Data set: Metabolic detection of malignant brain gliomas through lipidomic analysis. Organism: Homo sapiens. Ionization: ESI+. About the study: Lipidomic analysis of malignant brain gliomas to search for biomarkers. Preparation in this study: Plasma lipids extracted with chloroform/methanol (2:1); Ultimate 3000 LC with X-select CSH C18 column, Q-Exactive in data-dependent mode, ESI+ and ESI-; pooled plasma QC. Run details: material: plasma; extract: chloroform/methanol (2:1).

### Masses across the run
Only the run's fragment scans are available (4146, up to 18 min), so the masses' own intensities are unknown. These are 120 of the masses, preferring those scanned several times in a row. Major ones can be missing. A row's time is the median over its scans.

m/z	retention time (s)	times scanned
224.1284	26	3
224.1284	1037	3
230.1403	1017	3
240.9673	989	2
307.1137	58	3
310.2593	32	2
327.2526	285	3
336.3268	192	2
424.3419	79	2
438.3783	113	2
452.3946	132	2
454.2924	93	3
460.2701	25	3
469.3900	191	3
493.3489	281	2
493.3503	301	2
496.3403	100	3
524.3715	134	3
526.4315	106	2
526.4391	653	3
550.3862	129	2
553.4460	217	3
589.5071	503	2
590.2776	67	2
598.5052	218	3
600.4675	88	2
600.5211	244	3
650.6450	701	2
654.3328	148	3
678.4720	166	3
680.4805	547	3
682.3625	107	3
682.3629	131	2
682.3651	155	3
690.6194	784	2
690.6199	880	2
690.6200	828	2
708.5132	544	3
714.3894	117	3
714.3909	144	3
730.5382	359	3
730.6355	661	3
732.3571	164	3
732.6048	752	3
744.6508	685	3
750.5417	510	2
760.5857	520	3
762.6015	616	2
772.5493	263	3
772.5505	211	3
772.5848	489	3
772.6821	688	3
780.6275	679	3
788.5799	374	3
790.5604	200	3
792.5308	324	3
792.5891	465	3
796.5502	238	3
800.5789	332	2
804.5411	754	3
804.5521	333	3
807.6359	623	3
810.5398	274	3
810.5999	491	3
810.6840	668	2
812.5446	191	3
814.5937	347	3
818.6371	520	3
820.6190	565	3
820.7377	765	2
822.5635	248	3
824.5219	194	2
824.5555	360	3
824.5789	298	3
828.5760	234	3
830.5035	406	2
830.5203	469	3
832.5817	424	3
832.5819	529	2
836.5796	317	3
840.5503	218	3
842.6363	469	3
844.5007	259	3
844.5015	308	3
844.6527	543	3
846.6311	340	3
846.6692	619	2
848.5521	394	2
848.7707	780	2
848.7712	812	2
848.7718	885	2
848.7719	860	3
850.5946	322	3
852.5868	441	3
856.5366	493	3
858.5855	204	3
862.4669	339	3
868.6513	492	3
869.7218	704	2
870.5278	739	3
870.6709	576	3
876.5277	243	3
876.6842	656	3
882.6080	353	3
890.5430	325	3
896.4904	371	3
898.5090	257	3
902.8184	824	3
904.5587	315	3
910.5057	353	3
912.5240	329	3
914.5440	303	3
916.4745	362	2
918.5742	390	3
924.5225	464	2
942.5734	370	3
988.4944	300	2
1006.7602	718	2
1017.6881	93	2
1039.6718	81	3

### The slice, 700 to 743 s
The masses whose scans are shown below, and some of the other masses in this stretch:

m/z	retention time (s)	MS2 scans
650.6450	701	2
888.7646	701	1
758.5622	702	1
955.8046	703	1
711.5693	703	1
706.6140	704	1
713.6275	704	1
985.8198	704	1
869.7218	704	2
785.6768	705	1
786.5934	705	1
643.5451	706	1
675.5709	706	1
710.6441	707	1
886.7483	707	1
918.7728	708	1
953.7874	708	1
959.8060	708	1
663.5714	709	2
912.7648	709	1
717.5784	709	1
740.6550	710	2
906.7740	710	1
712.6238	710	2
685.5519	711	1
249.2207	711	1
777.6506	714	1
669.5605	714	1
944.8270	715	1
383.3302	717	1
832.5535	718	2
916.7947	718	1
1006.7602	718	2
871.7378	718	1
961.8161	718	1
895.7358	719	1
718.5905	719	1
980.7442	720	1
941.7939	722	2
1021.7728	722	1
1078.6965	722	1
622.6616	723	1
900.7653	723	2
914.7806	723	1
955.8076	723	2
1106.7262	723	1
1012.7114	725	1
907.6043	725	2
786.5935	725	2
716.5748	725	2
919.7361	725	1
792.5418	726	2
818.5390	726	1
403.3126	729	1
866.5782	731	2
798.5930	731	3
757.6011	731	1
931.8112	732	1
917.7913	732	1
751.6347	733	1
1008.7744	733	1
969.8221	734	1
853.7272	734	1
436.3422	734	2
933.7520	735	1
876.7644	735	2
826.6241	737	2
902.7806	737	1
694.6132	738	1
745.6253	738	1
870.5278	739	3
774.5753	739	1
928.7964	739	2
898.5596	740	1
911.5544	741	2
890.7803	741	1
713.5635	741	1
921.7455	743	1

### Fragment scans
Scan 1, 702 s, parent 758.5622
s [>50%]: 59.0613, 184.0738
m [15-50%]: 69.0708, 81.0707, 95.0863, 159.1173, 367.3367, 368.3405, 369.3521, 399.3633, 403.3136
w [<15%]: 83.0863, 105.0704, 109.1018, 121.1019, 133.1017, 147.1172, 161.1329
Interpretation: Best ion formula, uncertain: C42H81NO8P+.
Assigned peaks: 399.3633 = C28H47O+; 369.3521 = C27H45+; 367.3367 = C27H43+; 161.1329 = C12H17+; 159.1173 = C12H15+; 147.1172 = C11H15+; 133.1017 = C10H13+; 121.1019 = C9H13+; 109.1018 = C8H13+; 105.0704 = C8H9+; 95.0863 = C7H11+; 83.0863 = C6H11+; 81.0707 = C6H9+; 69.0708 = C5H9+

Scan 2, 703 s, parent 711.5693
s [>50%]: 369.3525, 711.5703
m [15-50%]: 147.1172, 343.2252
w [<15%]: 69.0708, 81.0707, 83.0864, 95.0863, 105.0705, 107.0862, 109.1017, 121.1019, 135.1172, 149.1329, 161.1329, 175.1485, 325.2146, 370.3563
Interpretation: Best ion formula, uncertain: C47H76NaO3+.
Assigned peaks: 711.5703 = precursor; 343.2252 = C20H32NaO3+; 325.2146 = C20H30NaO2+; 175.1485 = C13H19+; 161.1329 = C12H17+; 149.1329 = C11H17+; 147.1172 = C11H15+; 135.1172 = C10H15+; 121.1019 = C9H13+; 109.1017 = C8H13+; 107.0862 = C8H11+; 105.0705 = C8H9+; 95.0863 = C7H11+; 83.0864 = C6H11+; 81.0707 = C6H9+; 69.0708 = C5H9+

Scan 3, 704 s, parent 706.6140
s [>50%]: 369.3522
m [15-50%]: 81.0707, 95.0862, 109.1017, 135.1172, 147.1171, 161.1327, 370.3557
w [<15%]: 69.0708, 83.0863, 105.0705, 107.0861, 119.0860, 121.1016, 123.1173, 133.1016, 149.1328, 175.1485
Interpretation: [M+NH4]+ of CE 20:4;O, C47H76O3.
Assigned peaks: 369.3522 = C27H45+; 175.1485 = C13H19+; 161.1327 = C12H17+; 149.1328 = C11H17+; 147.1171 = C11H15+; 135.1172 = C10H15+; 133.1016 = C10H13+; 123.1173 = C9H15+; 121.1016 = C9H13+; 119.0860 = C9H11+; 109.1017 = C8H13+; 107.0861 = C8H11+; 105.0705 = C8H9+; 95.0862 = C7H11+; 83.0863 = C6H11+; 81.0707 = C6H9+; 69.0708 = C5H9+

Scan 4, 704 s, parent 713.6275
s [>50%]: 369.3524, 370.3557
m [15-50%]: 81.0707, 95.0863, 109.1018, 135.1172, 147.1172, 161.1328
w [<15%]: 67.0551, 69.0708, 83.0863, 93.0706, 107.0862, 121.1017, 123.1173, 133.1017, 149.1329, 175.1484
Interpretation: Tentatively CCCCCCCCC=CCCCCCCCC(=O)OC(=O)OC1CCC2(C)C(=CCC3C2CCC2(C)C(C(C)CCCC(C)C)CCC32)C1 or a related isomer (C46H78O4, [M+NH4]+). The selected precursor is its M+1 isotope peak.

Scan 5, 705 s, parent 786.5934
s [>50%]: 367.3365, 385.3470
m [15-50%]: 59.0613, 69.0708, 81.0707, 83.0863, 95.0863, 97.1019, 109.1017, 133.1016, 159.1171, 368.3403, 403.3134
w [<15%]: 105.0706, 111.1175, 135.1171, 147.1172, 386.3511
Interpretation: Fragments with one fitting formula: 159.1171 C12H15+, 147.1172 C11H15+, 135.1171 C10H15+, 133.1016 C10H13+, 111.1175 C8H15+, 109.1017 C8H13+, 105.0706 C8H9+, 97.1019 C7H13+, 95.0863 C7H11+, 83.0863 C6H11+, 81.0707 C6H9+, 69.0708 C5H9+, 59.0613 C2H7N2+.

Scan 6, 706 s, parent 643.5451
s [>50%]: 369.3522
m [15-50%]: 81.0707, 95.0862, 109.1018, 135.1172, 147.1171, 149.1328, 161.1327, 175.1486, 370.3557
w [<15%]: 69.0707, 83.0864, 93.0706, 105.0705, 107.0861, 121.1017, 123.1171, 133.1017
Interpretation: Tentative formulas, best first: C45H71O2+, score 0.50. If C45H71O2+: peaks explained: 369.3522 C27H45+, 175.1486 C13H19+, 161.1327 C12H17+, 149.1328 C11H17+, 147.1171 C11H15+, 135.1172 C10H15+, 133.1017 C10H13+, 123.1171 C9H15+, 121.1017 C9H13+, 109.1018 C8H13+, 107.0861 C8H11+, 105.0705 C8H9+, 95.0862 C7H11+, 93.0706 C7H9+, 83.0864 C6H11+, 81.0707 C6H9+, 69.0707 C5H9+.

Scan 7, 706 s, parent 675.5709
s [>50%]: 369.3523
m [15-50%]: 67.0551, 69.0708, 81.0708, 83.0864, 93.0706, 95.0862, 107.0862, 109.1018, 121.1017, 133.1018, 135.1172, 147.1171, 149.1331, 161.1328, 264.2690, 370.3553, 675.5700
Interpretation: Tentative formulas, best first: C46H75O3+, score 0.54. The first would be C46H74O3 as [M+H]+. If C46H75O3+: fragment formulas: 369.3523 C27H45+, 161.1328 C12H17+, 149.1331 C11H17+, 147.1171 C11H15+, 135.1172 C10H15+, 133.1018 C10H13+, 121.1017 C9H13+, 109.1018 C8H13+, 107.0862 C8H11+, 95.0862 C7H11+, 93.0706 C7H9+, 83.0864 C6H11+, 81.0708 C6H9+, 69.0708 C5H9+, 67.0551 C5H7+.

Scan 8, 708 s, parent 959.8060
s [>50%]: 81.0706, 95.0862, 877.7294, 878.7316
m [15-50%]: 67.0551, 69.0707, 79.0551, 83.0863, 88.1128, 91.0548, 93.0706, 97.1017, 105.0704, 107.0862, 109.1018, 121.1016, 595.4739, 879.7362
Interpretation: Fragments with one fitting formula: 121.1016 C9H13+, 109.1018 C8H13+, 107.0862 C8H11+, 105.0704 C8H9+, 97.1017 C7H13+, 95.0862 C7H11+, 93.0706 C7H9+, 91.0548 C7H7+, 88.1128 C5H14N+, 83.0863 C6H11+, 81.0706 C6H9+, 79.0551 C6H7+, 69.0707 C5H9+, 67.0551 C5H7+. Commonly read as 91.0548 (benzyl or tropylium), though other structures fit.

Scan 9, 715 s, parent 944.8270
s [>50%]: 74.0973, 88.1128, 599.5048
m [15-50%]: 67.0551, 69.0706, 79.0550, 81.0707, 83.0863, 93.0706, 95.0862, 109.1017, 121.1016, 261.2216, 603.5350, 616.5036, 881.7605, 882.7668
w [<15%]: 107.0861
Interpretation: Fragments with one fitting formula: 121.1016 C9H13+, 109.1017 C8H13+, 107.0861 C8H11+, 95.0862 C7H11+, 93.0706 C7H9+, 88.1128 C5H14N+, 83.0863 C6H11+, 81.0707 C6H9+, 79.0550 C6H7+, 74.0973 C4H12N+, 69.0706 C5H9+, 67.0551 C5H7+.

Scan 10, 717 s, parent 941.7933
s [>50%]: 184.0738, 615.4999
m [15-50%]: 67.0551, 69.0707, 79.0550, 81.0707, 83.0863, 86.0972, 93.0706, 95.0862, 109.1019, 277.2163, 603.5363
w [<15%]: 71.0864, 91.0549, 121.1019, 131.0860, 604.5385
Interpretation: Fragments with one fitting formula: 131.0860 C10H11+, 121.1019 C9H13+, 109.1019 C8H13+, 95.0862 C7H11+, 93.0706 C7H9+, 91.0549 C7H7+, 86.0972 C5H12N+, 83.0863 C6H11+, 81.0707 C6H9+, 79.0550 C6H7+, 71.0864 C5H11+, 69.0707 C5H9+, 67.0551 C5H7+.

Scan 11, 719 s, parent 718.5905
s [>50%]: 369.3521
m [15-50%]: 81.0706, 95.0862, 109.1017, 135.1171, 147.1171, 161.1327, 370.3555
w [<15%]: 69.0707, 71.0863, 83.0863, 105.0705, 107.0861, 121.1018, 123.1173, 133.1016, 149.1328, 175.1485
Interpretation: Fragments with one fitting formula: 161.1327 C12H17+, 149.1328 C11H17+, 147.1171 C11H15+, 135.1171 C10H15+, 133.1016 C10H13+, 123.1173 C9H15+, 121.1018 C9H13+, 109.1017 C8H13+, 107.0861 C8H11+, 105.0705 C8H9+, 95.0862 C7H11+, 83.0863 C6H11+, 81.0706 C6H9+, 71.0863 C5H11+, 69.0707 C5H9+.

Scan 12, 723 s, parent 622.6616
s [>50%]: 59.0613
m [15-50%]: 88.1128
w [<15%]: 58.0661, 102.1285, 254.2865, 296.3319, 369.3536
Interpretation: Fragments with one fitting formula: 102.1285 C6H16N+, 88.1128 C5H14N+, 59.0613 C2H7N2+, 58.0661 C3H8N+. Tentative formulas, best first: C40H84N3O+, score 0.23.

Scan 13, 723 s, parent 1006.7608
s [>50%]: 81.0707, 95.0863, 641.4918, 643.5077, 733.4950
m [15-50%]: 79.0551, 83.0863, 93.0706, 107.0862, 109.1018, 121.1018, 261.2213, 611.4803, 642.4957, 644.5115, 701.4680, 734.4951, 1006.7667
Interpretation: Fragments with one fitting formula: 121.1018 C9H13+, 109.1018 C8H13+, 107.0862 C8H11+, 95.0863 C7H11+, 93.0706 C7H9+, 83.0863 C6H11+, 81.0707 C6H9+, 79.0551 C6H7+.

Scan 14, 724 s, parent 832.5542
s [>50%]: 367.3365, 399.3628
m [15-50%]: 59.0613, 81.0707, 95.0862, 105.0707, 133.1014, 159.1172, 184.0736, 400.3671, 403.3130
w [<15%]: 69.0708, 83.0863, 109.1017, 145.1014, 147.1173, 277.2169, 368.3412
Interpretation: Fragments with one fitting formula: 159.1172 C12H15+, 147.1173 C11H15+, 145.1014 C11H13+, 133.1014 C10H13+, 109.1017 C8H13+, 105.0707 C8H9+, 95.0862 C7H11+, 83.0863 C6H11+, 81.0707 C6H9+, 69.0708 C5H9+, 59.0613 C2H7N2+.

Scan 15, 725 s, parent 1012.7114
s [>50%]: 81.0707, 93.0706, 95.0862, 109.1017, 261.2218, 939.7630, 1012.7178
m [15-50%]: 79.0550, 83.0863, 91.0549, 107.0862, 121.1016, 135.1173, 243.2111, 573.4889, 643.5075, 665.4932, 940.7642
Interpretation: Fragments with one fitting formula: 135.1173 C10H15+, 121.1016 C9H13+, 109.1017 C8H13+, 107.0862 C8H11+, 95.0862 C7H11+, 93.0706 C7H9+, 91.0549 C7H7+, 83.0863 C6H11+, 81.0707 C6H9+, 79.0550 C6H7+. Commonly read as 91.0549 (benzyl or tropylium), though other structures fit.

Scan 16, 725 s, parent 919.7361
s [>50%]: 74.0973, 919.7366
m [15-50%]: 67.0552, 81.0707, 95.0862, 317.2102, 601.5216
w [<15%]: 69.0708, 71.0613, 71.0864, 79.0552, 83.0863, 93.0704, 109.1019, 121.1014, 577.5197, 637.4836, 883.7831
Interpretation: Best ion formula, uncertain: C57H100NaO7+. This scan alone may not settle the call.
Assigned peaks: 919.7366 = precursor; 317.2102 = C18H30NaO3+; 121.1014 = C9H13+; 109.1019 = C8H13+; 95.0862 = C7H11+; 93.0704 = C7H9+; 83.0863 = C6H11+; 81.0707 = C6H9+; 79.0552 = C6H7+; 71.0864 = C5H11+; 69.0708 = C5H9+; 67.0552 = C5H7+

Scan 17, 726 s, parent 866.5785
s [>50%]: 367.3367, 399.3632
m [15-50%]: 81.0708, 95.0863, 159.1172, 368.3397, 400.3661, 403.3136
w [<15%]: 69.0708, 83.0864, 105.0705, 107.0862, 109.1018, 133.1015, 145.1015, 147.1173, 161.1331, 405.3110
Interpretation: Fragments with one fitting formula: 161.1331 C12H17+, 159.1172 C12H15+, 147.1173 C11H15+, 145.1015 C11H13+, 133.1015 C10H13+, 109.1018 C8H13+, 107.0862 C8H11+, 105.0705 C8H9+, 95.0863 C7H11+, 83.0864 C6H11+, 81.0708 C6H9+, 69.0708 C5H9+.

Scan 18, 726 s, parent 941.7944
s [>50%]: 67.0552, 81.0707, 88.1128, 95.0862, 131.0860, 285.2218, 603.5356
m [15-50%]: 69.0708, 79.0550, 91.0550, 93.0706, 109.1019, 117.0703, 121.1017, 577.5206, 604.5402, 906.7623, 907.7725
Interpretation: Best ion formula, uncertain: C58H105N2O7+. Another ion of the same compound would help confirm this.
Assigned peaks: 907.7725 = C58H101NO6+•; 906.7623 = C58H100NO6+ (loss of H2O + NH3); 285.2218 = C20H29O+; 131.0860 = C10H11+; 121.1017 = C9H13+; 117.0703 = C9H9+; 109.1019 = C8H13+; 95.0862 = C7H11+; 93.0706 = C7H9+; 91.0550 = C7H7+; 88.1128 = C5H14N+; 81.0707 = C6H9+; 79.0550 = C6H7+; 69.0708 = C5H9+; 67.0552 = C5H7+

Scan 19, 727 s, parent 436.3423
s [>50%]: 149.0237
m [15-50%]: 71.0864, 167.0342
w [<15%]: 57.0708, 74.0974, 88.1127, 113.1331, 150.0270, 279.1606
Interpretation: Likely formula C26H42O4 ([M+NH4]+, ion C26H46NO4+).
Assigned peaks: 279.1606 = C16H23O4+ (loss of C10H23N); 167.0342 = C8H7O4+; 149.0237 = C8H5O3+; 71.0864 = C5H11+; 57.0708 = C4H9+
Chance of each structure for C26H42O4 [M+NH4]+: 11% Dinonyl phthalate, CCCCCCCCCOC(=O)c1ccccc1C(=O)OCCCCCCCCC; 5% Octyl decyl phthalate, CCCCCCCCCCOC(=O)c1ccccc1C(=O)OCCCCCCCC; 4% 1-O-heptyl 2-O-undecyl benzene-1,2-dicarboxylate, CCCCCCCCCCCOC(=O)c1ccccc1C(=O)OCCCCCCC; 3% bis(2-ethylheptyl) benzene-1,2-dicarboxylate, CCCCCC(CC)COC(=O)c1ccccc1C(=O)OCC(CC)CCCCC; 77% something else

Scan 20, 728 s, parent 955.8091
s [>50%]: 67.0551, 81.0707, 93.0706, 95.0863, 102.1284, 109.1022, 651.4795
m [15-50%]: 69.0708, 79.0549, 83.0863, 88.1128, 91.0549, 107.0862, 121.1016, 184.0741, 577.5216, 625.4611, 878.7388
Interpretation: Fragments with one fitting formula: 121.1016 C9H13+, 109.1022 C8H13+, 107.0862 C8H11+, 102.1284 C6H16N+, 95.0863 C7H11+, 93.0706 C7H9+, 91.0549 C7H7+, 88.1128 C5H14N+, 83.0863 C6H11+, 81.0707 C6H9+, 79.0549 C6H7+, 69.0708 C5H9+, 67.0551 C5H7+. Commonly read as 91.0549 (benzyl or tropylium), though other structures fit.

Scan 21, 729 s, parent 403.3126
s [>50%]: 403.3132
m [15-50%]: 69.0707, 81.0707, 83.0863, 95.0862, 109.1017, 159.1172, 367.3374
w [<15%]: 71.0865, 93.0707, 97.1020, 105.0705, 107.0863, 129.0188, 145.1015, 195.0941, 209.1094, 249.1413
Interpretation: Losses from the precursor: HCl to 367.3374. Fragments with one fitting formula: 159.1172 C12H15+, 145.1015 C11H13+, 109.1017 C8H13+, 107.0863 C8H11+, 105.0705 C8H9+, 97.1020 C7H13+, 95.0862 C7H11+, 93.0707 C7H9+, 83.0863 C6H11+, 81.0707 C6H9+, 71.0865 C5H11+, 69.0707 C5H9+. Tentative formulas, best first: C27H44Cl+, score 0.08.

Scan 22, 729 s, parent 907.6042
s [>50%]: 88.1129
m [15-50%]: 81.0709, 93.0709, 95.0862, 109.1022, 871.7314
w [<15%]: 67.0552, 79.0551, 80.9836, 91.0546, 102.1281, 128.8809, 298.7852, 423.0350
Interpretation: Fragments with one fitting formula: 109.1022 C8H13+, 102.1281 C6H16N+, 95.0862 C7H11+, 93.0709 C7H9+, 91.0546 C7H7+, 88.1129 C5H14N+, 81.0709 C6H9+, 79.0551 C6H7+, 67.0552 C5H7+.

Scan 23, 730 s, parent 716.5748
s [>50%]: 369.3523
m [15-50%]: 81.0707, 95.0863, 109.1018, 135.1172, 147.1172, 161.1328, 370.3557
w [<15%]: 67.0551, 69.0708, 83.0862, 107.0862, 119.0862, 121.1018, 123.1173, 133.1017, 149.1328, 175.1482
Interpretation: Fragments with one fitting formula: 161.1328 C12H17+, 149.1328 C11H17+, 147.1172 C11H15+, 135.1172 C10H15+, 133.1017 C10H13+, 123.1173 C9H15+, 121.1018 C9H13+, 119.0862 C9H11+, 109.1018 C8H13+, 107.0862 C8H11+, 95.0863 C7H11+, 83.0862 C6H11+, 81.0707 C6H9+, 69.0708 C5H9+, 67.0551 C5H7+.

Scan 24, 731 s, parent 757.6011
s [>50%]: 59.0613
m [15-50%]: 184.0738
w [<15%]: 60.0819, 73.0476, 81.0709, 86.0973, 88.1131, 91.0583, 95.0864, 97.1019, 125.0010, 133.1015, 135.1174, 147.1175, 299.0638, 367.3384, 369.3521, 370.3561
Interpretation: Fragments with one fitting formula: 88.1131 C5H14N+, 86.0973 C5H12N+, 59.0613 C2H7N2+.

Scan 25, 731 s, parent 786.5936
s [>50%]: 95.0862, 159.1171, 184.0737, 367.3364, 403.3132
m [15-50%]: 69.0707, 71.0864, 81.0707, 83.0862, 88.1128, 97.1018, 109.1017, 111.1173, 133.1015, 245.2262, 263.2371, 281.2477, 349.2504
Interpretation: Fragments with one fitting formula: 159.1171 C12H15+, 133.1015 C10H13+, 111.1173 C8H15+, 109.1017 C8H13+, 97.1018 C7H13+, 95.0862 C7H11+, 88.1128 C5H14N+, 83.0862 C6H11+, 81.0707 C6H9+, 71.0864 C5H11+, 69.0707 C5H9+.

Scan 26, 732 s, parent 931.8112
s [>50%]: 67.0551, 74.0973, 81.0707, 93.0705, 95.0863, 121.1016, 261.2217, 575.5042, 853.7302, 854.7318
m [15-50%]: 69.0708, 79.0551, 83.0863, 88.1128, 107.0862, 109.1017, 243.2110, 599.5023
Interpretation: Best ion formula, uncertain: C57H107N2O7+. Another ion of the same compound would help confirm this.
Assigned peaks: 854.7318 = C54H96NO6+; 853.7302 = C55H97O6+; 261.2217 = C18H29O+; 243.2110 = C18H27+; 121.1016 = C9H13+; 109.1017 = C8H13+; 107.0862 = C8H11+; 95.0863 = C7H11+; 93.0705 = C7H9+; 88.1128 = C5H14N+; 83.0863 = C6H11+; 81.0707 = C6H9+; 79.0551 = C6H7+; 74.0973 = C4H12N+; 69.0708 = C5H9+; 67.0551 = C5H7+

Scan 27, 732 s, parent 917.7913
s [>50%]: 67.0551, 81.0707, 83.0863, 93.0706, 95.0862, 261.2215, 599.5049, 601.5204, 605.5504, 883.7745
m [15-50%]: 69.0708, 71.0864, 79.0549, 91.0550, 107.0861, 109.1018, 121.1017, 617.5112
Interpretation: Best ion formula, uncertain: C56H105N2O7+. Another ion of the same compound would help confirm this.
Assigned peaks: 617.5112 = C34H69N2O7+; 261.2215 = C18H29O+; 121.1017 = C9H13+; 109.1018 = C8H13+; 107.0861 = C8H11+; 95.0862 = C7H11+; 93.0706 = C7H9+; 91.0550 = C7H7+; 83.0863 = C6H11+; 81.0707 = C6H9+; 79.0549 = C6H7+; 71.0864 = C5H11+; 69.0708 = C5H9+; 67.0551 = C5H7+

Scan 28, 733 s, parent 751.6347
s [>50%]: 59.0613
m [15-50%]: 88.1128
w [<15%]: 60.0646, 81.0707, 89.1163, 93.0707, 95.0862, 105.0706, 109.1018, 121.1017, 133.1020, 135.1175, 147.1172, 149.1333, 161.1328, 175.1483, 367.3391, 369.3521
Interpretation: Fragments with one fitting formula: 88.1128 C5H14N+, 59.0613 C2H7N2+.

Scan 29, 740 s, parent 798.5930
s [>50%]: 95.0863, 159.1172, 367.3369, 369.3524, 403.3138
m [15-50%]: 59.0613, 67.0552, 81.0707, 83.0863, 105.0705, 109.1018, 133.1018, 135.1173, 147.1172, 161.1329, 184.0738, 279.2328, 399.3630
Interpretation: Fragments with one fitting formula: 161.1329 C12H17+, 159.1172 C12H15+, 147.1172 C11H15+, 135.1173 C10H15+, 133.1018 C10H13+, 109.1018 C8H13+, 105.0705 C8H9+, 95.0863 C7H11+, 83.0863 C6H11+, 81.0707 C6H9+, 67.0552 C5H7+, 59.0613 C2H7N2+.

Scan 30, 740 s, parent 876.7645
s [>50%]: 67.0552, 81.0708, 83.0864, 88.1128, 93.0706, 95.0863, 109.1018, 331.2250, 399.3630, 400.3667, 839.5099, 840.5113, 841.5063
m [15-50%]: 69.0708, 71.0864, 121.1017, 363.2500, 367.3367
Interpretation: Best ion formula, uncertain: C54H102NO7+. This scan alone may not settle the call.
Assigned peaks: 399.3630 = C28H47O+; 367.3367 = C27H43+; 121.1017 = C9H13+; 109.1018 = C8H13+; 95.0863 = C7H11+; 93.0706 = C7H9+; 83.0864 = C6H11+; 81.0708 = C6H9+; 71.0864 = C5H11+; 69.0708 = C5H9+; 67.0552 = C5H7+

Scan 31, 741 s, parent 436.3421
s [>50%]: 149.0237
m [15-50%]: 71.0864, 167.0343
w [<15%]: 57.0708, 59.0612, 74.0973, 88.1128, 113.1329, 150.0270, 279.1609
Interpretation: Likely formula C26H42O4 ([M+NH4]+, ion C26H46NO4+).
Assigned peaks: 279.1609 = C16H23O4+ (loss of C10H23N); 167.0343 = C8H7O4+; 149.0237 = C8H5O3+; 71.0864 = C5H11+; 57.0708 = C4H9+
Chance of each structure for C26H42O4 [M+NH4]+: 11% Dinonyl phthalate, CCCCCCCCCOC(=O)c1ccccc1C(=O)OCCCCCCCCC; 5% Octyl decyl phthalate, CCCCCCCCCCOC(=O)c1ccccc1C(=O)OCCCCCCCC; 4% 1-O-heptyl 2-O-undecyl benzene-1,2-dicarboxylate, CCCCCCCCCCCOC(=O)c1ccccc1C(=O)OCCCCCCC; 3% bis(2-ethylheptyl) benzene-1,2-dicarboxylate, CCCCCC(CC)COC(=O)c1ccccc1C(=O)OCC(CC)CCCCC; 77% something else

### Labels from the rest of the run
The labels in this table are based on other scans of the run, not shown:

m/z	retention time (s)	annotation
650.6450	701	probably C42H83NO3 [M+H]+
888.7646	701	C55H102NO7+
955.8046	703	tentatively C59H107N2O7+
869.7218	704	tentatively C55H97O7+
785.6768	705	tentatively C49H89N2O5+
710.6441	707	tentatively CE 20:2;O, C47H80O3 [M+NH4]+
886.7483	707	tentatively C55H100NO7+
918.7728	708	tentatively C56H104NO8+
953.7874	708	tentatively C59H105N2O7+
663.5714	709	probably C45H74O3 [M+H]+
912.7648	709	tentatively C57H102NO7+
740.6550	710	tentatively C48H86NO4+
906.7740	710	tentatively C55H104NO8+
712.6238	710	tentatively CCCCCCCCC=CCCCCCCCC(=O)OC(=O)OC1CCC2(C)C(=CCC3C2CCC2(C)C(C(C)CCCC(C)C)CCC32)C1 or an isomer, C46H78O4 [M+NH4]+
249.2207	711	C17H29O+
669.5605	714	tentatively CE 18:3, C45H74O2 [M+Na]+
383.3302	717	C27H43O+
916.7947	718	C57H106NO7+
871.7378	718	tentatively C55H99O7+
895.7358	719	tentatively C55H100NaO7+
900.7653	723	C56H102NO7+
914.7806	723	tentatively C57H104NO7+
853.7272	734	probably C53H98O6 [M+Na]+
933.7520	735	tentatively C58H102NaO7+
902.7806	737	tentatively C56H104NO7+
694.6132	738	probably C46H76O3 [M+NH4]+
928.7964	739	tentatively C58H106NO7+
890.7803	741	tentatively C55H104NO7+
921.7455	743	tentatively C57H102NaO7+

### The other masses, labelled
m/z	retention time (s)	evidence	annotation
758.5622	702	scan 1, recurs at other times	tentatively C42H81NO8P+ (perhaps background, or a peak's tail)
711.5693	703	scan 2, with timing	probably [M+Na]+ of the molecule that gives 706.6140 (CE 20:4;O)
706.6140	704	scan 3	CE 20:4;O, C47H76O3 [M+NH4]+
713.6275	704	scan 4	perhaps an isotope peak of C46H82NO4+
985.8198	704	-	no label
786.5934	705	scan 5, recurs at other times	no label (perhaps background, or a peak's tail)
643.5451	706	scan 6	no label
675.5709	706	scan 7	no label
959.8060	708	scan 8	no label
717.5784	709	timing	probably [M+Na]+ of the molecule that gives 712.6238 (C46H78O4)
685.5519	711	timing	probably [M+Na]+ of the molecule that gives 663.5714 (C45H74O3)
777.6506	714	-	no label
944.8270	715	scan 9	no label
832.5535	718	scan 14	no label
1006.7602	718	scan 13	no label
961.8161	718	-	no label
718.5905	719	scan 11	no label
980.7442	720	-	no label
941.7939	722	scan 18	tentatively C58H105N2O7+
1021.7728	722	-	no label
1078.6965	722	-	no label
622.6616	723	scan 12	no label
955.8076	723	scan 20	no label
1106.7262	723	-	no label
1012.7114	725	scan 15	no label
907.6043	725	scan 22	no label
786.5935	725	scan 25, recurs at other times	no label (perhaps background, or a peak's tail)
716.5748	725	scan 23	no label
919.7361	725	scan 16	tentatively C57H100NaO7+
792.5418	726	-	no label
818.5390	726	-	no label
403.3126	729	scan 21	no label
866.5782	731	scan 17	no label
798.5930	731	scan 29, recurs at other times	no label (perhaps background, or a peak's tail)
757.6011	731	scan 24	no label
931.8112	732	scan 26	tentatively C57H107N2O7+
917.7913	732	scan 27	tentatively C56H105N2O7+
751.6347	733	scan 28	no label
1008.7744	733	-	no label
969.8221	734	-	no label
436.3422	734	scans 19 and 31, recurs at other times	probably C26H42O4 [M+NH4]+ (perhaps background, or a peak's tail)
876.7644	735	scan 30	tentatively C54H102NO7+
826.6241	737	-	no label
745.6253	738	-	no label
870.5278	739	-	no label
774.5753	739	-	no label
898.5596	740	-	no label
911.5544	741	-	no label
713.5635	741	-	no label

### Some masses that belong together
- At 704 s, 2 masses probably come from one molecule, CE 20:4;O (C47H76O3): 706.6140 [M+NH4]+ and 711.5693 [M+Na]+.
- At 709 s, 2 masses probably come from one molecule, C45H74O3: 663.5714 [M+H]+ and 685.5519 [M+Na]+.
- At 710 s, 2 masses probably come from one molecule, tentatively CCCCCCCCC=CCCCCCCCC(=O)OC(=O)OC1CCC2(C)C(=CCC3C2CCC2(C)C(C(C)CCCC(C)C)CCC32)C1 or an isomer (C46H78O4): 712.6238 [M+NH4]+ and 717.5784 [M+Na]+.